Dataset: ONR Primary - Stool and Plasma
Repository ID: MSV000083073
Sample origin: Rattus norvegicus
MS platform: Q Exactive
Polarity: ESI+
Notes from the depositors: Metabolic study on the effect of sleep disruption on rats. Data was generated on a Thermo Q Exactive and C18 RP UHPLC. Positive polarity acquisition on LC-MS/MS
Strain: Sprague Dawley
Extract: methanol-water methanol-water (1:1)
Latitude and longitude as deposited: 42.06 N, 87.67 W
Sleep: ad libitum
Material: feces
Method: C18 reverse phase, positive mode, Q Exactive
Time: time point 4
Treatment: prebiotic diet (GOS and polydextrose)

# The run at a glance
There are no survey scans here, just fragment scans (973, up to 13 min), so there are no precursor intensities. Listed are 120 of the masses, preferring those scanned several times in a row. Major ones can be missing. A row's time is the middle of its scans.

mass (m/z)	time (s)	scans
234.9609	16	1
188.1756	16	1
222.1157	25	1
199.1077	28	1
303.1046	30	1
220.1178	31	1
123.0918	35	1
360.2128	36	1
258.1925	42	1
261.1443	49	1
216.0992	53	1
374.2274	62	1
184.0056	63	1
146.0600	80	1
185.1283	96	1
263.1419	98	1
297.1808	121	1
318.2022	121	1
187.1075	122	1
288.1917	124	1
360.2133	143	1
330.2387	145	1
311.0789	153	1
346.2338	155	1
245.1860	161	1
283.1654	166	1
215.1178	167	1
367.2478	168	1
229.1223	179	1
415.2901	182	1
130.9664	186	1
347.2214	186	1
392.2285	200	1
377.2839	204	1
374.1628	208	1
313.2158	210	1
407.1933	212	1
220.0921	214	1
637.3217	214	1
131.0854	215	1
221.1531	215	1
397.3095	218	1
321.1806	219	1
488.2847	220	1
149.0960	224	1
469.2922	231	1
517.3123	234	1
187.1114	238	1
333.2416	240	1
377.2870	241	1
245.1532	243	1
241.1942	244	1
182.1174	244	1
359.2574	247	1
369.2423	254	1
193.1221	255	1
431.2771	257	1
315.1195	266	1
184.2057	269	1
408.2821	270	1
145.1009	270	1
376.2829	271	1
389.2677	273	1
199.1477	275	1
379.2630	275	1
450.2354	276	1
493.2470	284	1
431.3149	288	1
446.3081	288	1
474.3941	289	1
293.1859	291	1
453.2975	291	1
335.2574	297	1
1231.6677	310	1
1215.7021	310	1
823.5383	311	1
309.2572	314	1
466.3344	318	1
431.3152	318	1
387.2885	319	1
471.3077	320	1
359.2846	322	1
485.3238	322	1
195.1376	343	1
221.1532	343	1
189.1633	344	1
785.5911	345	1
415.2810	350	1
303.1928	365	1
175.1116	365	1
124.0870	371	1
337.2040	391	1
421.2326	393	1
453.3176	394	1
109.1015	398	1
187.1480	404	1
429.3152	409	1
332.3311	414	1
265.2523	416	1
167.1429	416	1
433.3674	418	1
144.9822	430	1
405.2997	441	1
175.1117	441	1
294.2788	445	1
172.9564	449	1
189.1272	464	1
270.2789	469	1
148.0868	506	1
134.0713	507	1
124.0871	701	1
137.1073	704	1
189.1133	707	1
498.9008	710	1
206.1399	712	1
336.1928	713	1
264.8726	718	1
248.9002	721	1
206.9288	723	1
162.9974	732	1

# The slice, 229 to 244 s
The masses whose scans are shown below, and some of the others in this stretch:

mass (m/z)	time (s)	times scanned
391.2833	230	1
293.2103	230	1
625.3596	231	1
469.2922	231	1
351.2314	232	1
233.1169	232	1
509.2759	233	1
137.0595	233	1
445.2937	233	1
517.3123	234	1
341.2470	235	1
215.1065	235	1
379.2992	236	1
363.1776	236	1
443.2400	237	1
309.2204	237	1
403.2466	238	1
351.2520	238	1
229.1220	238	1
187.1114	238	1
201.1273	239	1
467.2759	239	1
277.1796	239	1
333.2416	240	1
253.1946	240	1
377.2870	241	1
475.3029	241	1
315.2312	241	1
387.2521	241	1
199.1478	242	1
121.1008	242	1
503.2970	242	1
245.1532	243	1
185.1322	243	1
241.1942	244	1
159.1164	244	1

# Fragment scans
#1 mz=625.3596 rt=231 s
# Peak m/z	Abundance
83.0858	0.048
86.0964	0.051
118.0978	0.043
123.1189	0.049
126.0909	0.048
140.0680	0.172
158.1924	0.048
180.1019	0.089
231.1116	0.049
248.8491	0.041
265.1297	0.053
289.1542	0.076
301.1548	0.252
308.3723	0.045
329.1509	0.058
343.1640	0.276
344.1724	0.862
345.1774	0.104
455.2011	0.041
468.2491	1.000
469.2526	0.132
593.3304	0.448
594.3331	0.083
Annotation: C34H49N4O7+; most likely C34H48N4O7 as [M+H]+. No structure assigned. Estimated probability 0.97. Likely class: Tetrapyrroles and derivatives.
Peaks: 83.0858 C6H11+; 86.0964 C5H12N+; 118.0978 C4H12N3O+; 126.0909 C7H12NO+; 180.1019 C10H14NO2+; 265.1297 C12H17N4O3+; 289.1542 C16H21N2O3+; 301.1548 C17H21N2O3+; 329.1509 C18H21N2O4+; 343.1640 C16H25NO7+•; 344.1724 C19H24N2O4+•; 468.2491 C26H34N3O5+

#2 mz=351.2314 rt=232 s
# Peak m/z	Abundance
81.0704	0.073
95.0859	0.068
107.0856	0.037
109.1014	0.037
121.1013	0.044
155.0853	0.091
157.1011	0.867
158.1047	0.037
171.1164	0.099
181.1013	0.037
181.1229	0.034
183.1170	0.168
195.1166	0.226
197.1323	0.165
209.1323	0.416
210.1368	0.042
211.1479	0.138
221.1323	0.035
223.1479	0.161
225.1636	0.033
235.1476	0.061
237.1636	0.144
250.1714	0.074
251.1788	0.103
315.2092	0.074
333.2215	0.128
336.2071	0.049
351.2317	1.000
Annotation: Composition C24H31O2+; not identified further. Estimated probability 0.96.
Peaks: 81.0704 C6H9+; 95.0859 C7H11+; 107.0856 C8H11+; 109.1014 C8H13+; 121.1013 C9H13+; 155.0853 C12H11+; 157.1011 C12H13+; 171.1164 C13H15+; 181.1013 C14H13+; 183.1170 C14H15+; 195.1166 C15H15+; 197.1323 C15H17+; 209.1323 C16H17+; 211.1479 C16H19+; 221.1323 C17H17+; 223.1479 C17H19+; 235.1476 C18H19+; 237.1636 C18H21+; 251.1788 C19H23+; 333.2215 C24H29O+ (loss of H2O); 351.2317 precursor

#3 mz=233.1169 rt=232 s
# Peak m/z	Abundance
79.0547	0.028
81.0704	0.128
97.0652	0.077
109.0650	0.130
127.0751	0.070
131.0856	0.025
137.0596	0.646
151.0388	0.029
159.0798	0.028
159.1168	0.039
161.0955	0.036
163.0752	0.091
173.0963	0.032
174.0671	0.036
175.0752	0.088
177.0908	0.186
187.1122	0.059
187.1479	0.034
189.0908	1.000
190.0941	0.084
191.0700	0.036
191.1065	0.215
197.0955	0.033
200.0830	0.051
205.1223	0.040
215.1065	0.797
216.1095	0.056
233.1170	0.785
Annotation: Composition C14H17O3+; not identified further. Estimated probability 1.00.
Peaks: 81.0704 C6H9+; 97.0652 C6H9O+; 109.0650 C7H9O+; 127.0751 C7H11O2+; 137.0596 C8H9O2+ (loss of C6H8O); 163.0752 C10H11O2+ (loss of C4H6O); 175.0752 C11H11O2+ (loss of C3H6O); 177.0908 C11H13O2+ (loss of C3H4O); 187.1122 C13H15O+ (loss of CH2O2); 189.0908 C12H13O2+ (loss of C2H4O); 191.1065 C12H15O2+ (loss of C2H2O); 215.1065 C14H15O2+ (loss of H2O); 233.1170 precursor

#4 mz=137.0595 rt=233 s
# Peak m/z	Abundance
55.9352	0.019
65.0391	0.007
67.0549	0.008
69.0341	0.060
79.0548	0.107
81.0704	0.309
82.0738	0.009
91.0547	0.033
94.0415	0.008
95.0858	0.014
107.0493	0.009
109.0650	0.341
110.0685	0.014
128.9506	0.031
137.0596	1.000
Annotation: Composition C8H9O2+; not identified further. Estimated probability 1.00.
Peaks: 69.0341 C4H5O+ (loss of C4H4O); 79.0548 C6H7+ (loss of C2H2O2); 81.0704 C6H9+ (loss of C2O2); 91.0547 C7H7+ (loss of CH2O2); 109.0650 C7H9O+ (loss of CO); 137.0596 precursor

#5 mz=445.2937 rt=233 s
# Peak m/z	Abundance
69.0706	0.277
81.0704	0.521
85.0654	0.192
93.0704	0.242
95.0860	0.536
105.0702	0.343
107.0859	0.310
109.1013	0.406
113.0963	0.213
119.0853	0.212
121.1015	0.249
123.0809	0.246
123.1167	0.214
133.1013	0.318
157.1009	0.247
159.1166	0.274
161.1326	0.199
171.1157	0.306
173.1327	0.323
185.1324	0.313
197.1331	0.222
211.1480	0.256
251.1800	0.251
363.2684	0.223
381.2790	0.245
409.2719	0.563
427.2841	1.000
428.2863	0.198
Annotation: Composition C27H41O5+; not identified further. Estimated probability 0.99.
Peaks: 69.0706 C5H9+; 81.0704 C6H9+; 85.0654 C5H9O+; 93.0704 C7H9+; 95.0860 C7H11+; 105.0702 C8H9+; 107.0859 C8H11+; 109.1013 C8H13+; 113.0963 C7H13O+; 119.0853 C9H11+; 121.1015 C9H13+; 123.0809 C8H11O+; 123.1167 C9H15+; 133.1013 C10H13+; 157.1009 C12H13+; 159.1166 C12H15+; 161.1326 C12H17+; 173.1327 C13H17+; 185.1324 C14H17+; 197.1331 C15H17+; 211.1480 C16H19+; 251.1800 C19H23+; 363.2684 C26H35O+; 381.2790 C26H37O2+ (loss of CH2O2 + H2O); 427.2841 C27H39O4+ (loss of H2O)

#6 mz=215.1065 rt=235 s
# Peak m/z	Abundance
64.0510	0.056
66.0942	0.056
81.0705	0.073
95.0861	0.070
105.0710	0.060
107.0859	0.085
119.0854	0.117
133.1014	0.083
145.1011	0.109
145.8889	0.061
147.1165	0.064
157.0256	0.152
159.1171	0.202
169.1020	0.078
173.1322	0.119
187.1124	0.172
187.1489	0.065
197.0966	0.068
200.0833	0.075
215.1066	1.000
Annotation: Composition C14H15O2+; not identified further. Estimated probability 0.98.
Peaks: 81.0705 C6H9+; 95.0861 C7H11+; 107.0859 C8H11+; 119.0854 C9H11+ (loss of C5H4O2); 133.1014 C10H13+ (loss of C4H2O2); 145.1011 C11H13+ (loss of C3H2O2); 159.1171 C12H15+ (loss of C2O2); 169.1020 C13H13+ (loss of CH2O2); 187.1124 C13H15O+ (loss of CO); 197.0966 C14H13O+ (loss of H2O); 200.0833 C13H12O2+•; 215.1066 precursor
Structure candidates, most likely first: 9% fraxinellone, CC1=C2C(=O)OC(c3ccoc3)C2(C)CCC1 as [M+H-H2O]+; 5% C1=CC2C(C1)C1C3C=C4OC5C(OC2C35)C41 as [M+H]+; 86% not listed

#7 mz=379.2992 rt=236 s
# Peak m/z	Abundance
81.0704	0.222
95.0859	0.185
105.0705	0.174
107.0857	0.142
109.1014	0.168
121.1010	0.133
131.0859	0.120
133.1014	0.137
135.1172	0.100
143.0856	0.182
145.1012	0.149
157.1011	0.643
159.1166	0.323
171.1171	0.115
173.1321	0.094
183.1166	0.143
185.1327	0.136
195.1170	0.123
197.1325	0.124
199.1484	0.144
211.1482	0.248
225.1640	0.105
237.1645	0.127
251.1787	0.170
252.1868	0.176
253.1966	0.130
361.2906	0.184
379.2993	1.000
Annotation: Composition C27H39O+; not identified further. Estimated probability 1.00. Likely class: Steroids and steroid derivatives.
Peaks: 81.0704 C6H9+; 95.0859 C7H11+; 105.0705 C8H9+; 107.0857 C8H11+; 109.1014 C8H13+; 121.1010 C9H13+; 131.0859 C10H11+; 133.1014 C10H13+; 135.1172 C10H15+; 143.0856 C11H11+; 145.1012 C11H13+; 157.1011 C12H13+; 159.1166 C12H15+; 171.1171 C13H15+; 173.1321 C13H17+; 183.1166 C14H15+; 185.1327 C14H17+; 195.1170 C15H15+; 197.1325 C15H17+; 199.1484 C15H19+; 211.1482 C16H19+; 225.1640 C17H21+; 237.1645 C18H21+; 251.1787 C19H23+; 252.1868 C19H24+•; 361.2906 C27H37+ (loss of H2O); 379.2993 precursor

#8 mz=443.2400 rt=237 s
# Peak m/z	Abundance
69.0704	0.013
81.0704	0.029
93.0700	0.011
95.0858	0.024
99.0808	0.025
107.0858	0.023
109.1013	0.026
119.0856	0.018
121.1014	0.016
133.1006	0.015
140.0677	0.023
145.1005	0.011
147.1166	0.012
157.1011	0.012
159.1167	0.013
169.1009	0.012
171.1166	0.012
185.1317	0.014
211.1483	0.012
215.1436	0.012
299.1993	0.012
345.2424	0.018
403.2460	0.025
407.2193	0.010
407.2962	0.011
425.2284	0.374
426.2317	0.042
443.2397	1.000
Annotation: C24H36NaO6+; most likely C24H36O6 as [M+Na]+. No structure assigned. Estimated probability 0.93.
Peaks: 81.0704 C6H9+; 95.0858 C7H11+; 99.0808 C6H11O+; 107.0858 C8H11+; 109.1013 C8H13+; 119.0856 C9H11+; 121.1014 C9H13+; 345.2424 C22H33O3+ (loss of C2H3NaO3); 425.2284 C24H34NaO5+ (loss of H2O); 443.2397 precursor

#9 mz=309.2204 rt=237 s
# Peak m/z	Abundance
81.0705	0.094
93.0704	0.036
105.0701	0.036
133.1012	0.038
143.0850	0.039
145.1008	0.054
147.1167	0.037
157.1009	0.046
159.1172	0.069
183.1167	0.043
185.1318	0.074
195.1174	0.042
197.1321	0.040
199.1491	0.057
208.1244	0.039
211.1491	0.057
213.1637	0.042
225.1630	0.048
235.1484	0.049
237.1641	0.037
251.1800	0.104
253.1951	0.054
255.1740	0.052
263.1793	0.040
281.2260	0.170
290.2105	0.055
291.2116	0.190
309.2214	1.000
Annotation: Tentative composition C22H29O+. Estimated probability 0.57.
Peaks: 81.0705 C6H9+; 93.0704 C7H9+; 105.0701 C8H9+; 133.1012 C10H13+; 143.0850 C11H11+; 145.1008 C11H13+; 147.1167 C11H15+; 157.1009 C12H13+; 159.1172 C12H15+; 183.1167 C14H15+; 185.1318 C14H17+; 195.1174 C15H15+; 197.1321 C15H17+; 199.1491 C15H19+; 208.1244 C16H16+•; 211.1491 C16H19+ (loss of C6H10O); 213.1637 C16H21+ (loss of C6H8O); 225.1630 C17H21+ (loss of C5H8O); 235.1484 C18H19+ (loss of C4H10O); 237.1641 C18H21+ (loss of C4H8O); 251.1800 C19H23+ (loss of C3H6O); 253.1951 C19H25+ (loss of C3H4O); 255.1740 C18H23O+ (loss of C4H6); 263.1793 C20H23+ (loss of C2H6O); 281.2260 C21H29+ (loss of CO); 291.2116 C22H27+ (loss of H2O); 309.2214 precursor

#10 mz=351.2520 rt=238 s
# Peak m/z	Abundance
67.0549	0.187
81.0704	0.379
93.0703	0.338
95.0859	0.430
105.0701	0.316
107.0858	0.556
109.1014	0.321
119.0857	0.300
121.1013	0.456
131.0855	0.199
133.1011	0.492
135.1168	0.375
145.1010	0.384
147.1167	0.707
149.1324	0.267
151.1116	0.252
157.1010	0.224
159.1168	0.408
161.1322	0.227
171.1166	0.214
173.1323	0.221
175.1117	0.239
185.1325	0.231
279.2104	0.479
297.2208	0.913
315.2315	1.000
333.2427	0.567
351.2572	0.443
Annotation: C21H35O4+; most likely C21H34O4 as [M+H]+. No structure assigned. Estimated probability 0.95. Likely class: Steroids and steroid derivatives.
Peaks: 67.0549 C5H7+; 81.0704 C6H9+; 93.0703 C7H9+; 95.0859 C7H11+; 105.0701 C8H9+; 107.0858 C8H11+; 109.1014 C8H13+; 119.0857 C9H11+; 121.1013 C9H13+; 131.0855 C10H11+; 133.1011 C10H13+; 135.1168 C10H15+; 145.1010 C11H13+; 147.1167 C11H15+; 149.1324 C11H17+; 151.1116 C10H15O+; 157.1010 C12H13+; 159.1168 C12H15+; 161.1322 C12H17+; 171.1166 C13H15+; 173.1323 C13H17+; 175.1117 C12H15O+; 185.1325 C14H17+; 279.2104 C21H27+; 297.2208 C21H29O+ (loss of 3 H2O); 315.2315 C21H31O2+ (loss of 2 H2O); 333.2427 C21H33O3+ (loss of H2O); 351.2572 precursor
Structure candidates for C21H34O4 [M+H]+, most likely first: 30% 3alpha,20alpha,21-Trihydroxy-5beta-pregnane-11-one, CC12CC(=O)C3C(CCC4CC(O)CCC43C)C1CCC2C(O)CO; 7% Pregnanetriolone, CC(O)C1(O)CCC2C3CCC4CC(O)CCC4(C)C3C(=O)CC21C; 63% not listed

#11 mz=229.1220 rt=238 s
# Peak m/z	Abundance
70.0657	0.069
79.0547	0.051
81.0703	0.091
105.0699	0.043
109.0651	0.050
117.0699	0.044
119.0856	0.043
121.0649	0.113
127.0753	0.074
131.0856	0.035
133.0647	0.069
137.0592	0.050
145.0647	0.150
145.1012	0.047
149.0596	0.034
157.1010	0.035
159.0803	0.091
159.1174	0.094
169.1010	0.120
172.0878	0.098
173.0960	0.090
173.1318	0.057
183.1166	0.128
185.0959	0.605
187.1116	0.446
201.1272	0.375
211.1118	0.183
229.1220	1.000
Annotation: Formula only (level 4): ion C15H17O2+; adduct uncertain.
Peaks: 79.0547 C6H7+; 81.0703 C6H9+; 105.0699 C8H9+; 109.0651 C7H9O+; 117.0699 C9H9+; 119.0856 C9H11+; 121.0649 C8H9O+; 127.0753 C7H11O2+; 131.0856 C10H11+ (loss of C5H6O2); 133.0647 C9H9O+ (loss of C6H8O); 137.0592 C8H9O2+ (loss of C7H8); 145.0647 C10H9O+ (loss of C5H8O); 145.1012 C11H13+ (loss of C4H4O2); 149.0596 C9H9O2+ (loss of C6H8); 157.1010 C12H13+ (loss of C3H4O2); 159.0803 C11H11O+ (loss of C4H6O); 159.1174 C12H15+ (loss of C3H2O2); 169.1010 C13H13+ (loss of C2H4O2); 172.0878 C12H12O+•; 173.0960 C12H13O+ (loss of C3H4O); 173.1318 C13H17+ (loss of C2O2); 183.1166 C14H15+ (loss of CH2O2); 185.0959 C13H13O+ (loss of C2H4O); 187.1116 C13H15O+ (loss of C2H2O); 201.1272 C14H17O+ (loss of CO); 211.1118 C15H15O+ (loss of H2O); 229.1220 precursor

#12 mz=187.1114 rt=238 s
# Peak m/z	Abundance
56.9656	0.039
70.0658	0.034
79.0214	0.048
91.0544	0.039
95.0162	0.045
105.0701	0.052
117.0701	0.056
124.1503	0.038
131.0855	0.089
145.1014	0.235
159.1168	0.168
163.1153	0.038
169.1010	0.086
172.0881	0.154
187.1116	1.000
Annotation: The ion is best explained as C13H15O+.
Peaks: 91.0544 C7H7+ (loss of C6H8O); 105.0701 C8H9+ (loss of C5H6O); 117.0701 C9H9+ (loss of C4H6O); 131.0855 C10H11+ (loss of C3H4O); 145.1014 C11H13+ (loss of C2H2O); 159.1168 C12H15+ (loss of CO); 169.1010 C13H13+ (loss of H2O); 172.0881 C12H12O+•; 187.1116 precursor

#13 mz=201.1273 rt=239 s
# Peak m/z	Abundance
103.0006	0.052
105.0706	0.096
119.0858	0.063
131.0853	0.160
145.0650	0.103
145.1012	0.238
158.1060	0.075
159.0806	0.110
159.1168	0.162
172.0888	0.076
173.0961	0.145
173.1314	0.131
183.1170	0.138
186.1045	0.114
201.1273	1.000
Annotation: Composition C14H17O+; not identified further. Estimated probability 1.00.
Peaks: 105.0706 C8H9+ (loss of C6H8O); 119.0858 C9H11+ (loss of C5H6O); 131.0853 C10H11+ (loss of C4H6O); 145.0650 C10H9O+ (loss of C4H8); 145.1012 C11H13+ (loss of C3H4O); 159.0806 C11H11O+ (loss of C3H6); 159.1168 C12H15+ (loss of C2H2O); 172.0888 C12H12O+•; 173.0961 C12H13O+ (loss of C2H4); 183.1170 C14H15+ (loss of H2O); 186.1045 C13H14O+•; 201.1273 precursor

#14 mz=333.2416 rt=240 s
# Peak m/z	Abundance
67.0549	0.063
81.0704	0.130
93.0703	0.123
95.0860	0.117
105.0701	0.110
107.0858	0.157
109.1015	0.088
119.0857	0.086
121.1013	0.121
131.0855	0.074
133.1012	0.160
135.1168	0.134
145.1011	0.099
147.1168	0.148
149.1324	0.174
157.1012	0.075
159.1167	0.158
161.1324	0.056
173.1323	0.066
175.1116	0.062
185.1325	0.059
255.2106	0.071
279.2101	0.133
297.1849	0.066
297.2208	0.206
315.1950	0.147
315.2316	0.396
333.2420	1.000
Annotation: Elutes with scan 10, and together they fit one molecule, C21H34O4, as [M+H]+ there and [M+H-H2O]+ here. So this ion is probably C21H33O3+.
Peaks: 67.0549 C5H7+; 81.0704 C6H9+; 93.0703 C7H9+; 95.0860 C7H11+; 105.0701 C8H9+; 107.0858 C8H11+; 109.1015 C8H13+; 119.0857 C9H11+; 121.1013 C9H13+; 131.0855 C10H11+; 133.1012 C10H13+; 135.1168 C10H15+; 145.1011 C11H13+; 147.1168 C11H15+; 149.1324 C11H17+; 157.1012 C12H13+; 159.1167 C12H15+; 161.1324 C12H17+; 173.1323 C13H17+; 175.1116 C12H15O+; 185.1325 C14H17+; 255.2106 C19H27+ (loss of C2H6O3); 279.2101 C21H27+ (loss of 3 H2O); 297.2208 C21H29O+ (loss of 2 H2O); 315.2316 C21H31O2+ (loss of H2O); 333.2420 precursor

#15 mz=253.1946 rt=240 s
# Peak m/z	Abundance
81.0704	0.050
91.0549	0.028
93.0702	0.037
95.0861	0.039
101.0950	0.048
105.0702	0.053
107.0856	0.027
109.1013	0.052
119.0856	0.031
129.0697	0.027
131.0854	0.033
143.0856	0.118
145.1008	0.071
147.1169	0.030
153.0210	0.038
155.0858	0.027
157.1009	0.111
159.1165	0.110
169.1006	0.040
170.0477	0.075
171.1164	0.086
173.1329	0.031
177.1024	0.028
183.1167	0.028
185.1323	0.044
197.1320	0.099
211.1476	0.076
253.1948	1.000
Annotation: Composition C19H25+; not identified further. Estimated probability 1.00.
Peaks: 81.0704 C6H9+; 91.0549 C7H7+; 93.0702 C7H9+; 95.0861 C7H11+; 105.0702 C8H9+; 107.0856 C8H11+; 109.1013 C8H13+; 119.0856 C9H11+; 129.0697 C10H9+; 131.0854 C10H11+; 143.0856 C11H11+; 145.1008 C11H13+; 147.1169 C11H15+; 155.0858 C12H11+ (loss of C7H14); 157.1009 C12H13+ (loss of C7H12); 159.1165 C12H15+ (loss of C7H10); 169.1006 C13H13+ (loss of C6H12); 171.1164 C13H15+ (loss of C6H10); 173.1329 C13H17+ (loss of C6H8); 183.1167 C14H15+ (loss of C5H10); 185.1323 C14H17+ (loss of C5H8); 197.1320 C15H17+ (loss of C4H8); 211.1476 C16H19+ (loss of C3H6); 253.1948 precursor
Structure candidates, most likely first: 10% CC12CCC(O)CC1=CCC1C2CCC23CC2=CCC13 as [M+H-H2O]+; 8% Dehydroepiandrosterone, CC12CCC3C(CC=C4CC(O)CCC43C)C1CCC2=O as [M+H-2H2O]+; 3% CC12C=CCC1C1C(O)C=C3CC(O)CCC3(C)C1CC2 as [M+H-2H2O]+ (in silico); 79% not listed

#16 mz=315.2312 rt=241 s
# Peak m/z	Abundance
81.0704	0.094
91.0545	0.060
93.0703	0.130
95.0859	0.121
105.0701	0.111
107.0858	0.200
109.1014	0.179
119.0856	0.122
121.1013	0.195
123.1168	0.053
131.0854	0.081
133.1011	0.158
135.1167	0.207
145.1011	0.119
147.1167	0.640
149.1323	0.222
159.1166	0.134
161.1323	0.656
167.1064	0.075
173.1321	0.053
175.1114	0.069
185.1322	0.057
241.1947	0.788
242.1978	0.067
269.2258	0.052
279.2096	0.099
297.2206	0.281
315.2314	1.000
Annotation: Elutes with scan 10, and together they fit one molecule, C21H34O4, as [M+H]+ there and [M+H-2H2O]+ here. The ion is then C21H31O2+.
Peaks: 81.0704 C6H9+; 91.0545 C7H7+; 93.0703 C7H9+; 95.0859 C7H11+; 105.0701 C8H9+; 107.0858 C8H11+; 109.1014 C8H13+; 119.0856 C9H11+; 121.1013 C9H13+; 123.1168 C9H15+; 131.0854 C10H11+; 133.1011 C10H13+; 135.1167 C10H15+; 145.1011 C11H13+; 147.1167 C11H15+; 149.1323 C11H17+; 159.1166 C12H15+; 161.1323 C12H17+; 167.1064 C10H15O2+; 173.1321 C13H17+; 175.1114 C12H15O+; 185.1322 C14H17+; 241.1947 C18H25+ (loss of C3H6O2); 269.2258 C20H29+ (loss of CH2O2); 297.2206 C21H29O+ (loss of H2O); 315.2314 precursor

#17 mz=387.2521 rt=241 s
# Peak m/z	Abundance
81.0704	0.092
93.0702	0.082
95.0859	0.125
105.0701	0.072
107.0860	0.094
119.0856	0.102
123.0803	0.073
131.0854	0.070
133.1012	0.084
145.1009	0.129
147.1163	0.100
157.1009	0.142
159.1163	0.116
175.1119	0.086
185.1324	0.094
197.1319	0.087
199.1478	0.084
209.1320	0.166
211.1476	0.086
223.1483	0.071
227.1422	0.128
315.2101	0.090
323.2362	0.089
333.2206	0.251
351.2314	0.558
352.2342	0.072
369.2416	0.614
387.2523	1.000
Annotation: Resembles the [M+H-2H2O]+ spectrum of 3alpha,6beta,7beta,12alpha-Tetrahydroxy-5beta-cholan-24-oic Acid (CC(CCC(=O)O)C1CCC2C3C(O)C(O)C4CC(O)CCC4(C)C3CC(O)C12C, m/z 389.2686); the precursor differs by -H2. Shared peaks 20, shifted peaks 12. Ion formula C24H35O4+. The scaffold is a hypothesis.
Peaks: 93.0702 C7H9+; 95.0859 C7H11+; 105.0701 C8H9+; 107.0860 C8H11+; 119.0856 C9H11+; 131.0854 C10H11+; 133.1012 C10H13+; 145.1009 C11H13+; 147.1163 C11H15+; 157.1009 C12H13+; 159.1163 C12H15+; 175.1119 C12H15O+; 185.1324 C14H17+; 197.1319 C15H17+; 199.1478 C15H19+; 209.1320 C16H17+; 211.1476 C16H19+; 223.1483 C17H19+; 227.1422 C16H19O+; 315.2101 C24H27+; 323.2362 C23H31O+ (loss of CH2O2 + H2O); 333.2206 C24H29O+ (loss of 3 H2O); 351.2314 C24H31O2+ (loss of 2 H2O); 369.2416 C24H33O3+ (loss of H2O); 387.2523 precursor

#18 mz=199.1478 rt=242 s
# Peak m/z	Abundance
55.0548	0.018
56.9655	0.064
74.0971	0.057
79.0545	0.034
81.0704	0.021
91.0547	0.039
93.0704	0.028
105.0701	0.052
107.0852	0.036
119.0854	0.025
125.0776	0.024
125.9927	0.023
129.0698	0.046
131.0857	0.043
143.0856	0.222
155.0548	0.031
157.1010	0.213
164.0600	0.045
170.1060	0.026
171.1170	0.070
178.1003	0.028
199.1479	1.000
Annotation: Composition C15H19+; not identified further. Estimated probability 1.00.
Peaks: 55.0548 C4H7+; 79.0545 C6H7+; 81.0704 C6H9+; 91.0547 C7H7+; 93.0704 C7H9+; 105.0701 C8H9+ (loss of C7H10); 107.0852 C8H11+ (loss of C7H8); 119.0854 C9H11+ (loss of C6H8); 129.0698 C10H9+ (loss of C5H10); 131.0857 C10H11+ (loss of C5H8); 143.0856 C11H11+ (loss of C4H8); 157.1010 C12H13+ (loss of C3H6); 171.1170 C13H15+ (loss of C2H4); 199.1479 precursor

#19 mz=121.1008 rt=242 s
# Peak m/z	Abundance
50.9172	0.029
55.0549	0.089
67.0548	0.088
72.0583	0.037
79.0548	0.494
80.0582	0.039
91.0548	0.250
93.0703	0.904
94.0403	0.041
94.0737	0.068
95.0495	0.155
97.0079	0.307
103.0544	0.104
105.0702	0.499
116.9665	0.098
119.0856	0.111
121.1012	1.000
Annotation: Composition C9H13+; not identified further. Estimated probability 1.00.
Peaks: 55.0549 C4H7+ (loss of C5H6); 67.0548 C5H7+ (loss of C4H6); 79.0548 C6H7+ (loss of C3H6); 91.0548 C7H7+ (loss of C2H6); 93.0703 C7H9+ (loss of C2H4); 105.0702 C8H9+ (loss of CH4); 121.1012 precursor

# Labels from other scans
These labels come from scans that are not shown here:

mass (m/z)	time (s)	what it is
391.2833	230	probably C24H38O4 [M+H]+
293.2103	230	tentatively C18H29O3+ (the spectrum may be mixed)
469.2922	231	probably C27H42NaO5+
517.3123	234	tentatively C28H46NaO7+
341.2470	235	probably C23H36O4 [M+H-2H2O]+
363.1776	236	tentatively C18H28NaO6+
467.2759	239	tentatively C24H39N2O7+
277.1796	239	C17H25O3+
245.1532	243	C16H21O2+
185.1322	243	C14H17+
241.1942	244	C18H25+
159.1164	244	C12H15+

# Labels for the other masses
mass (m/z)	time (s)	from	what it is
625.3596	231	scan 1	probably C34H48N4O7 [M+H]+
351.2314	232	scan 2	C24H31O2+
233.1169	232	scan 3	C14H17O3+
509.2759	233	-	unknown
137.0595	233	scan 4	C8H9O2+
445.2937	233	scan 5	C27H41O5+
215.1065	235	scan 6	C14H15O2+
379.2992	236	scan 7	C27H39O+
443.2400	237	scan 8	probably C24H36O6 [M+Na]+
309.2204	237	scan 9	tentatively C22H29O+
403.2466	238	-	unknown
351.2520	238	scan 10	probably C21H34O4 [M+H]+
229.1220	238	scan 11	C15H17O2+
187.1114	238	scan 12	C13H15O+
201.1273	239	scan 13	C14H17O+
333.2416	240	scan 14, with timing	probably [M+H-H2O]+ of the molecule that gives 351.2520 (C21H34O4)
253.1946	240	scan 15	C19H25+
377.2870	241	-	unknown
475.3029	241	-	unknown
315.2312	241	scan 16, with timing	probably [M+H-2H2O]+ of the molecule that gives 351.2520 (C21H34O4)
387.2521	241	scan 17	C24H35O4+
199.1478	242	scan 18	C15H19+
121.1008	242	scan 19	C9H13+
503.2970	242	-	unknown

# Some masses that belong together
- At 238 s, 3 masses probably come from one molecule, C21H34O4: 351.2520 [M+H]+, 333.2416 [M+H-H2O]+ and 315.2312 [M+H-2H2O]+.